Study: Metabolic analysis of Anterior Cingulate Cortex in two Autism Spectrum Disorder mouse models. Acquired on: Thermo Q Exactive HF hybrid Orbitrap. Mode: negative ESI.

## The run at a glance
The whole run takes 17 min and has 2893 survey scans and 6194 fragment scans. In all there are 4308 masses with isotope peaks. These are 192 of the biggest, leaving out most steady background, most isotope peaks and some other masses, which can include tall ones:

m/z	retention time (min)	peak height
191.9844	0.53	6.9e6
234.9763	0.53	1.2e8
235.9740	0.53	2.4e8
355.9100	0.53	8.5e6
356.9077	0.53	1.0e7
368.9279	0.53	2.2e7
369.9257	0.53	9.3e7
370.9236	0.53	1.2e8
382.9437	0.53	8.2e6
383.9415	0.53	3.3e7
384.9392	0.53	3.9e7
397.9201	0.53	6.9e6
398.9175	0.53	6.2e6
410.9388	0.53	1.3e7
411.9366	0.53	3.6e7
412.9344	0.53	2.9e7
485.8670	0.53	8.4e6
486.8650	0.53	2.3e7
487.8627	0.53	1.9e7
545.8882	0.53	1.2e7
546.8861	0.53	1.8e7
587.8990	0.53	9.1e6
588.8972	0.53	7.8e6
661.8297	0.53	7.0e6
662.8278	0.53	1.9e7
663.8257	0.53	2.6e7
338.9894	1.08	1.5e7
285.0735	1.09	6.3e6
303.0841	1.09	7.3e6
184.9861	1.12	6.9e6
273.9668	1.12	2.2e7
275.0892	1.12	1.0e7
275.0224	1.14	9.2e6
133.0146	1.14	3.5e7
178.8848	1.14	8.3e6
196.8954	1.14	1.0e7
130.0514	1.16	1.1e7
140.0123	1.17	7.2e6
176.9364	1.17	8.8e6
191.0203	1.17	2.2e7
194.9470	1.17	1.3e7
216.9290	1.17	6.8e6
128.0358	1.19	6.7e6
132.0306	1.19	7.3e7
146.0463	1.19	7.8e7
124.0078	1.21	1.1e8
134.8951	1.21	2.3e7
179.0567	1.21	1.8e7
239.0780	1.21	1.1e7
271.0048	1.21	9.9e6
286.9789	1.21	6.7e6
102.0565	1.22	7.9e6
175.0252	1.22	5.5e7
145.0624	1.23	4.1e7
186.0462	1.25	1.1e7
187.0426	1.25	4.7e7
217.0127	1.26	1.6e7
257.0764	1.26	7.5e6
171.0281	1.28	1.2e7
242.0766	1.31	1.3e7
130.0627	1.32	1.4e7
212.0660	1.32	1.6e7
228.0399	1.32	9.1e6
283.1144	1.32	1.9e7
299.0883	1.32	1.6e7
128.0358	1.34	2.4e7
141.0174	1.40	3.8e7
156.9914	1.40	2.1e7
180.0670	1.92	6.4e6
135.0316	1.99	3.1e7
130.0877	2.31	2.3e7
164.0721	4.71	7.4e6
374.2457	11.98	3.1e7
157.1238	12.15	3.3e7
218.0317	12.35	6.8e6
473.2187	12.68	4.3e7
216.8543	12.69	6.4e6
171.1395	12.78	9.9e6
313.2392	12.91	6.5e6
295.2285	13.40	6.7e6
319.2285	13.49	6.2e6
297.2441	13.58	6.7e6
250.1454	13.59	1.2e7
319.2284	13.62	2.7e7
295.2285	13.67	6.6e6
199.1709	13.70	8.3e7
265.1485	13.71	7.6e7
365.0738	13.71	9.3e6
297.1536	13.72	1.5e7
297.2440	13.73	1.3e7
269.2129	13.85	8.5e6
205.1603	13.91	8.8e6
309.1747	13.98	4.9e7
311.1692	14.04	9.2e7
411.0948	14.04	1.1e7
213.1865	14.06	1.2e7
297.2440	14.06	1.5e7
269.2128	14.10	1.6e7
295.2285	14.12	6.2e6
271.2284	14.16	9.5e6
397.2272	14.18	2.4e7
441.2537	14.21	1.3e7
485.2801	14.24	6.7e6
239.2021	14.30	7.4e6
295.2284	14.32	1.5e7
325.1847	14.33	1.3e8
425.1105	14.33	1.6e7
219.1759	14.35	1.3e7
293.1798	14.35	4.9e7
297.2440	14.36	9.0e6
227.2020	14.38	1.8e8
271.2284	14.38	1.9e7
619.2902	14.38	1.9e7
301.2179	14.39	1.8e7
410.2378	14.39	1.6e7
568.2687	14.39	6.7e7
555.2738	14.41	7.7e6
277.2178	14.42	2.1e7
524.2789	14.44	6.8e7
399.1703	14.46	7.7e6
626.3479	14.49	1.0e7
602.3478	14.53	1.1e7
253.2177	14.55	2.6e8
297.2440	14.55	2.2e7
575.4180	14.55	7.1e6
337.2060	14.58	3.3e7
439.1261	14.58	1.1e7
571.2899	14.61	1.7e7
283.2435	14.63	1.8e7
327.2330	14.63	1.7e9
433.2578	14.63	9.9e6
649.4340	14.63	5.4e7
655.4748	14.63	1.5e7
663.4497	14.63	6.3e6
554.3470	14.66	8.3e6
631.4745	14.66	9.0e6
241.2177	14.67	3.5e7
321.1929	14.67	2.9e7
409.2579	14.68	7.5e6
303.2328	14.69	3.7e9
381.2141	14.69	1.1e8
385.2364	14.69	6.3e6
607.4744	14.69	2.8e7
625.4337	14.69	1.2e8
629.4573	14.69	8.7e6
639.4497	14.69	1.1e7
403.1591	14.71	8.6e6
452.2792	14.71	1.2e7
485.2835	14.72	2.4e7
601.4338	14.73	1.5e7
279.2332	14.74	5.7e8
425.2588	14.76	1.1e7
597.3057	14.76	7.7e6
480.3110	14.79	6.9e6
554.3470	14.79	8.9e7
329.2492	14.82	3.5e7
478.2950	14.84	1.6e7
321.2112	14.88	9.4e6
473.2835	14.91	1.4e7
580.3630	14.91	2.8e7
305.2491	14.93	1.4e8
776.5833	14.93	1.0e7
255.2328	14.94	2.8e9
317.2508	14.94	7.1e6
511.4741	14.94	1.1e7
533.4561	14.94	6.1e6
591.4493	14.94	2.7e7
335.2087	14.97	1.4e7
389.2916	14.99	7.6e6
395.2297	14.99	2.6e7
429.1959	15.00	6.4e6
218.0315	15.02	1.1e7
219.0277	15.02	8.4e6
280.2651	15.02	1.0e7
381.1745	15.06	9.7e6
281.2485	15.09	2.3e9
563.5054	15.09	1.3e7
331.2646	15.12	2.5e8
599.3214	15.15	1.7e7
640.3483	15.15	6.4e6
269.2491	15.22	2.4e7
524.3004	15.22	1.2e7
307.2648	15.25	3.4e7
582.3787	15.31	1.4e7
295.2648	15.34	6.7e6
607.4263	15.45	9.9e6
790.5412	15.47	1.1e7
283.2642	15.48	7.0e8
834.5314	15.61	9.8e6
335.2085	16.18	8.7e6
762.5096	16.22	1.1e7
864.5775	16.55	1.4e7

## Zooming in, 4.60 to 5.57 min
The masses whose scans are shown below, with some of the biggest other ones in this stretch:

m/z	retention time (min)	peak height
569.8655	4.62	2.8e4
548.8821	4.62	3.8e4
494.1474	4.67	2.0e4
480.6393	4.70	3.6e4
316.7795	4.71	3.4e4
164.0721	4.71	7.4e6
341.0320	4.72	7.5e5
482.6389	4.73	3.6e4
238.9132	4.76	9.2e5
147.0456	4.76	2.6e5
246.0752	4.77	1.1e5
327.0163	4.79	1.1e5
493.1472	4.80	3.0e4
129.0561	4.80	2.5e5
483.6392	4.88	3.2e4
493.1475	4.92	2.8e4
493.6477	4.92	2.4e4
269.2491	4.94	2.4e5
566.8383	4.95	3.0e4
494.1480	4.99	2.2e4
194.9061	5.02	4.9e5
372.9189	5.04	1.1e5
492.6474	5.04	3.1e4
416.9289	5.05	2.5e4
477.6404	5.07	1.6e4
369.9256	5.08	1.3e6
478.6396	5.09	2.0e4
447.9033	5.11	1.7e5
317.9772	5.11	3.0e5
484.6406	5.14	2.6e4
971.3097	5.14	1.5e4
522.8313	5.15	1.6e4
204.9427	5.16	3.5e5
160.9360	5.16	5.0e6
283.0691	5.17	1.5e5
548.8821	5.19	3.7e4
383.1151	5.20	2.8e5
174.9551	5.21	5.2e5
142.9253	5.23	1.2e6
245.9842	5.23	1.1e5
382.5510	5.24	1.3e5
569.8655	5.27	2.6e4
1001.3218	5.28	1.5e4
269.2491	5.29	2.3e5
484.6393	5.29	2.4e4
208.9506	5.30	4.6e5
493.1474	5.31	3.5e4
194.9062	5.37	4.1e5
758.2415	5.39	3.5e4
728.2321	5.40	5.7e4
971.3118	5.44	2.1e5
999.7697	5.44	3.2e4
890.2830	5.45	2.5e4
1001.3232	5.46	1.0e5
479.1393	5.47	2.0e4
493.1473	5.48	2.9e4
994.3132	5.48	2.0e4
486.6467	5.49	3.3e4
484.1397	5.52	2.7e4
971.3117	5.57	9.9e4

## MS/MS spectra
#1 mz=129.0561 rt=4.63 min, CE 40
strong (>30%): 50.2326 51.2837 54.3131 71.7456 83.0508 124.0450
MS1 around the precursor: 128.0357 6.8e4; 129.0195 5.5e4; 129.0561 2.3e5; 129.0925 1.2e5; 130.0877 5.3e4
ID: The ion is C6H9O3-. A better scan would help confirm this. Much of the strong signal is not assigned to this ion.

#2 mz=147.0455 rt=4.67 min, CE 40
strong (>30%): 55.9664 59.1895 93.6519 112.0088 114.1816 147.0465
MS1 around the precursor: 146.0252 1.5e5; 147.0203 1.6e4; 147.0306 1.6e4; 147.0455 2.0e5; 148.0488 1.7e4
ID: The ion is C9H7O2-. A better scan would help confirm this. Much of the strong signal is not assigned to this ion.

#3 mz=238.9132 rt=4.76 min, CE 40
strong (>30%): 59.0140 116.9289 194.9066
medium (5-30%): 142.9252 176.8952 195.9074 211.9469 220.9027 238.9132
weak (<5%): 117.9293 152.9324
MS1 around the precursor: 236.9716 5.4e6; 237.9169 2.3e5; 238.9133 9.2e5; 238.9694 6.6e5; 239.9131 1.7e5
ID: Reads as inorganic or metal-containing ion. Estimated probability 0.80.

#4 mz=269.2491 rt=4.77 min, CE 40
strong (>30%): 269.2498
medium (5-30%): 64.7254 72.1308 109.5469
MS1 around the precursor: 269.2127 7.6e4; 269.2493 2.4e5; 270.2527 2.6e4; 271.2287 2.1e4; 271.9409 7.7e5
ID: The ion is C17H33O2-. A better scan would help confirm this.

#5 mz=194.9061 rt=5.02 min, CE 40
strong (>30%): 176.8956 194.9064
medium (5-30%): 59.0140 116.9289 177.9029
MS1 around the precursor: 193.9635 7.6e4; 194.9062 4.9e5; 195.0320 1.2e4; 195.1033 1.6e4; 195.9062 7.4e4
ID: Reads as inorganic or metal-containing ion. Estimated probability 0.80.

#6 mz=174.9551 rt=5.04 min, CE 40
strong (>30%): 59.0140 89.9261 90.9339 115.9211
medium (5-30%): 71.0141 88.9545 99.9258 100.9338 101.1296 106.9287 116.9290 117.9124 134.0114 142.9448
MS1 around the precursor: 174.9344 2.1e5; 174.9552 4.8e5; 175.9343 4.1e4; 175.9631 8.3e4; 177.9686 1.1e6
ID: Reads as inorganic or metal-containing ion. Estimated probability 0.80.

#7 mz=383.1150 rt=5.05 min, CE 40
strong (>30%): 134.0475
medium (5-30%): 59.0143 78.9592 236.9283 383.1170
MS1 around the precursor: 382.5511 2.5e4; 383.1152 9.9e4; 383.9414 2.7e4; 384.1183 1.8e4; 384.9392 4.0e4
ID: [M-H]- of C14H20N6O5S, probably S-adenosylhomocysteine, Nc1ncnc2c1ncn2C1OC(CSCCC(N)C(=O)O)C(O)C1O. Estimated probability 0.78. Likely class: 5'-deoxyribonucleosides.
Chance of each structure for C14H20N6O5S [M-H]-:
S-adenosylhomocysteine, Nc1ncnc2c1ncn2C1OC(CSCCC(N)C(=O)O)C(O)C1O 78%
not listed 22%
Peak assignments:
59.0143: C2H3O2- acetate or sugar cross-ring ion
134.0475: C5H4N5- deprotonated adenine
383.1170: precursor

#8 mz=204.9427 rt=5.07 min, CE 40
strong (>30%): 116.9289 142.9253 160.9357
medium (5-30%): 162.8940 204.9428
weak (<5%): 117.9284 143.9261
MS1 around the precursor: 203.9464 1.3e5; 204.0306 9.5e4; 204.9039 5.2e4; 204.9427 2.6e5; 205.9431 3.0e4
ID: Reads as inorganic or metal-containing ion. Estimated probability 0.80.

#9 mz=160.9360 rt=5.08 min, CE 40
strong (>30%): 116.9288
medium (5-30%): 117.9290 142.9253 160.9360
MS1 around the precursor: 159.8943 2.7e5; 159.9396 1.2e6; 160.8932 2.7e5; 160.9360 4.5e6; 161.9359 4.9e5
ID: Reads as inorganic or metal-containing ion. Estimated probability 0.80.

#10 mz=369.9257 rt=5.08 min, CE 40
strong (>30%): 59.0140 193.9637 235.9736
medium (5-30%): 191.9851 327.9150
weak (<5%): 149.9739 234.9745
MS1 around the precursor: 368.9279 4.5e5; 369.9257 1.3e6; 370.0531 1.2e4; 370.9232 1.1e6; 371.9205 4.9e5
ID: Reads as inorganic or metal-containing ion. Estimated probability 0.80.

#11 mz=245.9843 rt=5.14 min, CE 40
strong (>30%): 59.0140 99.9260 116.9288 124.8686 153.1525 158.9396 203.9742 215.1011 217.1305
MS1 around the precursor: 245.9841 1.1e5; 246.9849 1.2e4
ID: Reads as inorganic or metal-containing ion. Estimated probability 0.80.

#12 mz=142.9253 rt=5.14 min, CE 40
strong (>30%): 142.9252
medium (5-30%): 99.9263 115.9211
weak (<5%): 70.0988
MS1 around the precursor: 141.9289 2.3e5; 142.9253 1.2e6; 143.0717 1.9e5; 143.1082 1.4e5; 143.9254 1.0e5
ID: Tentative composition C3BrN2-. A better scan would help confirm this.

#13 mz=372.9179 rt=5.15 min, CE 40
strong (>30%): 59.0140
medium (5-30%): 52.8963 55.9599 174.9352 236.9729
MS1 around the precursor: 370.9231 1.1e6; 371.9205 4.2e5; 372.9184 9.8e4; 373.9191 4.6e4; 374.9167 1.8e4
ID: Reads as inorganic or metal-containing ion. Estimated probability 0.65.

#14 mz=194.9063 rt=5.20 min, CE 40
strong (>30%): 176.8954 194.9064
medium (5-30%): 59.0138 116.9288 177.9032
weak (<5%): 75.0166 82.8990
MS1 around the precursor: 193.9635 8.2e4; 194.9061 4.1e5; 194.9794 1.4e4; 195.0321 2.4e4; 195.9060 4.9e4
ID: Reads as inorganic or metal-containing ion. Estimated probability 0.80.

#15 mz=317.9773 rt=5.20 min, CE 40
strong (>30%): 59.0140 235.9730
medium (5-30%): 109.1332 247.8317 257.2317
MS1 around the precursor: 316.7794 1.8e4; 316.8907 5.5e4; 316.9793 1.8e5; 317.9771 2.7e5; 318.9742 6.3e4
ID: Likely salt cluster ion: C6H11NO8PNaK-. A better scan would help confirm this. Estimated probability 0.93.

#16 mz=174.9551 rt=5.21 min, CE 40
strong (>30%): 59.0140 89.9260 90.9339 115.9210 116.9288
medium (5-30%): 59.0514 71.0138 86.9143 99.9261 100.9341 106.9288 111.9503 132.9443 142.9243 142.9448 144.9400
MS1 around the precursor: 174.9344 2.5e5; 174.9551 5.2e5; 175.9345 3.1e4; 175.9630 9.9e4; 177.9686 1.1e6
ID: Reads as inorganic or metal-containing ion. Estimated probability 0.80.

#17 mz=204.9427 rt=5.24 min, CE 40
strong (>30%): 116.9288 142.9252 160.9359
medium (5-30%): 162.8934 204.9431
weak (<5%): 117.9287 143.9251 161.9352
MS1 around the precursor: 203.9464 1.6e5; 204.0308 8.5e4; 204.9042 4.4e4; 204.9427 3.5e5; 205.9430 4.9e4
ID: Reads as inorganic or metal-containing ion. Estimated probability 0.80.

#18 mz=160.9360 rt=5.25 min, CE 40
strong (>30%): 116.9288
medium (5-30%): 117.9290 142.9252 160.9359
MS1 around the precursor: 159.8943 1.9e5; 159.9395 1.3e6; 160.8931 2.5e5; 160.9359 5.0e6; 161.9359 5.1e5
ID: Reads as inorganic or metal-containing ion. Estimated probability 0.80.

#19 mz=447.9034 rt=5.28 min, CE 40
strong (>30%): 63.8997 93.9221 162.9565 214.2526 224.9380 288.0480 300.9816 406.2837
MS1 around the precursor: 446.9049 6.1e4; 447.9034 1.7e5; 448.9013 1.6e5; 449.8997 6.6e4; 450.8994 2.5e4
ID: Reads as inorganic or metal-containing ion. Estimated probability 0.65.

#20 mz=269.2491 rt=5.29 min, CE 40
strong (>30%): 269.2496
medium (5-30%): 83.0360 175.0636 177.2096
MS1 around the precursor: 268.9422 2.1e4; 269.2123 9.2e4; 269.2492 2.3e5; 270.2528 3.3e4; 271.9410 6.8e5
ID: The ion is C17H33O2-.

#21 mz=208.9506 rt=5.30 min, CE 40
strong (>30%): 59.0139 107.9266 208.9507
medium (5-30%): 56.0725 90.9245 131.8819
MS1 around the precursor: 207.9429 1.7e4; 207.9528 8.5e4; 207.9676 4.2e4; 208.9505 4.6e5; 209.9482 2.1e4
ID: Reads as inorganic or metal-containing ion. Estimated probability 0.80.

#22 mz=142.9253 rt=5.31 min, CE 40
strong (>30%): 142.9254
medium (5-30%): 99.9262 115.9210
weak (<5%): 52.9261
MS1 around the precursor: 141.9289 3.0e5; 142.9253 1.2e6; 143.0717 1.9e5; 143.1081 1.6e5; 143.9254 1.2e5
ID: Tentative composition C3BrN2-. A better scan would help confirm this.

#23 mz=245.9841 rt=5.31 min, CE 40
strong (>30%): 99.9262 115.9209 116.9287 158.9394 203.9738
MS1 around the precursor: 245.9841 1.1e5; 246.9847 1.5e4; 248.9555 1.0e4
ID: Reads as inorganic or metal-containing ion. Estimated probability 0.80.

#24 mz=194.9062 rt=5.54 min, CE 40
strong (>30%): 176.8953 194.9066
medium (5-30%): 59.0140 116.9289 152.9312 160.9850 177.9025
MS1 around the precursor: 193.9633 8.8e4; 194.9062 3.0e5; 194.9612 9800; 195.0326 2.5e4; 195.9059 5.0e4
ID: Reads as inorganic or metal-containing ion. Estimated probability 0.80.

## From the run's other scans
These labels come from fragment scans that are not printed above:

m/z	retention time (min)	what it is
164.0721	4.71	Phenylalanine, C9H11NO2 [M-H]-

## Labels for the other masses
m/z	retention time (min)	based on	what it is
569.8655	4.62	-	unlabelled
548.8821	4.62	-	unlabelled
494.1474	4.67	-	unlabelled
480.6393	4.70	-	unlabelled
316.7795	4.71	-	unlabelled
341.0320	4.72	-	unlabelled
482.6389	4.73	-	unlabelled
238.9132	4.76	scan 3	probably an inorganic or metal-containing ion
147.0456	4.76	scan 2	probably C9H7O2- (the spectrum may be mixed)
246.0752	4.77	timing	probably [M-H+CH3COONa]- of the molecule that gives 164.0721 (Phenylalanine)
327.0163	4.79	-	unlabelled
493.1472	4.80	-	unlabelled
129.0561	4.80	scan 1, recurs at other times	probably C6H9O3- (the spectrum may be mixed) (perhaps background, or a peak's tail)
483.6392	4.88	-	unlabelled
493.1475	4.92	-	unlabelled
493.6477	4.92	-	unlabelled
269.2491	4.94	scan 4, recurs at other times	probably C17H33O2- (perhaps background, or a peak's tail)
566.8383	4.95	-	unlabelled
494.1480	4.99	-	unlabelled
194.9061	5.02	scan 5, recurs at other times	probably an inorganic or metal-containing ion (perhaps background, or a peak's tail)
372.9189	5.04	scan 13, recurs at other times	probably an inorganic or metal-containing ion (perhaps background, or a peak's tail)
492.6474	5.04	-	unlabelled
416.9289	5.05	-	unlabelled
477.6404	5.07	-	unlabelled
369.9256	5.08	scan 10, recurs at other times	probably an inorganic or metal-containing ion (perhaps background, or a peak's tail)
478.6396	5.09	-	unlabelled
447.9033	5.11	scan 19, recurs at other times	probably an inorganic or metal-containing ion (perhaps background, or a peak's tail)
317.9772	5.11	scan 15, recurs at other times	probably a salt cluster ion (perhaps background, or a peak's tail)
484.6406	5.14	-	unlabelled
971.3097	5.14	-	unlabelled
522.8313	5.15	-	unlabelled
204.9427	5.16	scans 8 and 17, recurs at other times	probably an inorganic or metal-containing ion (perhaps background, or a peak's tail)
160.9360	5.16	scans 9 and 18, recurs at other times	probably an inorganic or metal-containing ion (perhaps background, or a peak's tail)
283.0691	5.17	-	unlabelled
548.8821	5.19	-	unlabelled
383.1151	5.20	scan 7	likely S-adenosylhomocysteine, C14H20N6O5S [M-H]-
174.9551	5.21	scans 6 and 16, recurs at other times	probably an inorganic or metal-containing ion (perhaps background, or a peak's tail)
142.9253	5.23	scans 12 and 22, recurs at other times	tentatively C3BrN2- (perhaps background, or a peak's tail)
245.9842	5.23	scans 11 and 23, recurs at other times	probably an inorganic or metal-containing ion (perhaps background, or a peak's tail)
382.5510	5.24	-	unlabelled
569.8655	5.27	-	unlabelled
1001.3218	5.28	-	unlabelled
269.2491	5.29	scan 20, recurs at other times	probably C17H33O2- (perhaps background, or a peak's tail)
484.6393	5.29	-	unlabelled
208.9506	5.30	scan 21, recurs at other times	probably an inorganic or metal-containing ion (perhaps background, or a peak's tail)
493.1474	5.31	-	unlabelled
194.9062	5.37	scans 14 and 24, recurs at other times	probably an inorganic or metal-containing ion (perhaps background, or a peak's tail)
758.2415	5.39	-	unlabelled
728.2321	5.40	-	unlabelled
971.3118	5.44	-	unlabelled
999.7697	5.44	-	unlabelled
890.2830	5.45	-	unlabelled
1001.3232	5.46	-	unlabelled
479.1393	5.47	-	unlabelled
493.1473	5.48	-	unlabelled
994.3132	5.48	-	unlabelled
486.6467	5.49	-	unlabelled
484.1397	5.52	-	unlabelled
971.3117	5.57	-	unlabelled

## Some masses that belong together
- At 4.71 min, 2 masses probably come from one molecule, Phenylalanine (C9H11NO2): 164.0721 [M-H]- and 246.0752 [M-H+CH3COONa]-.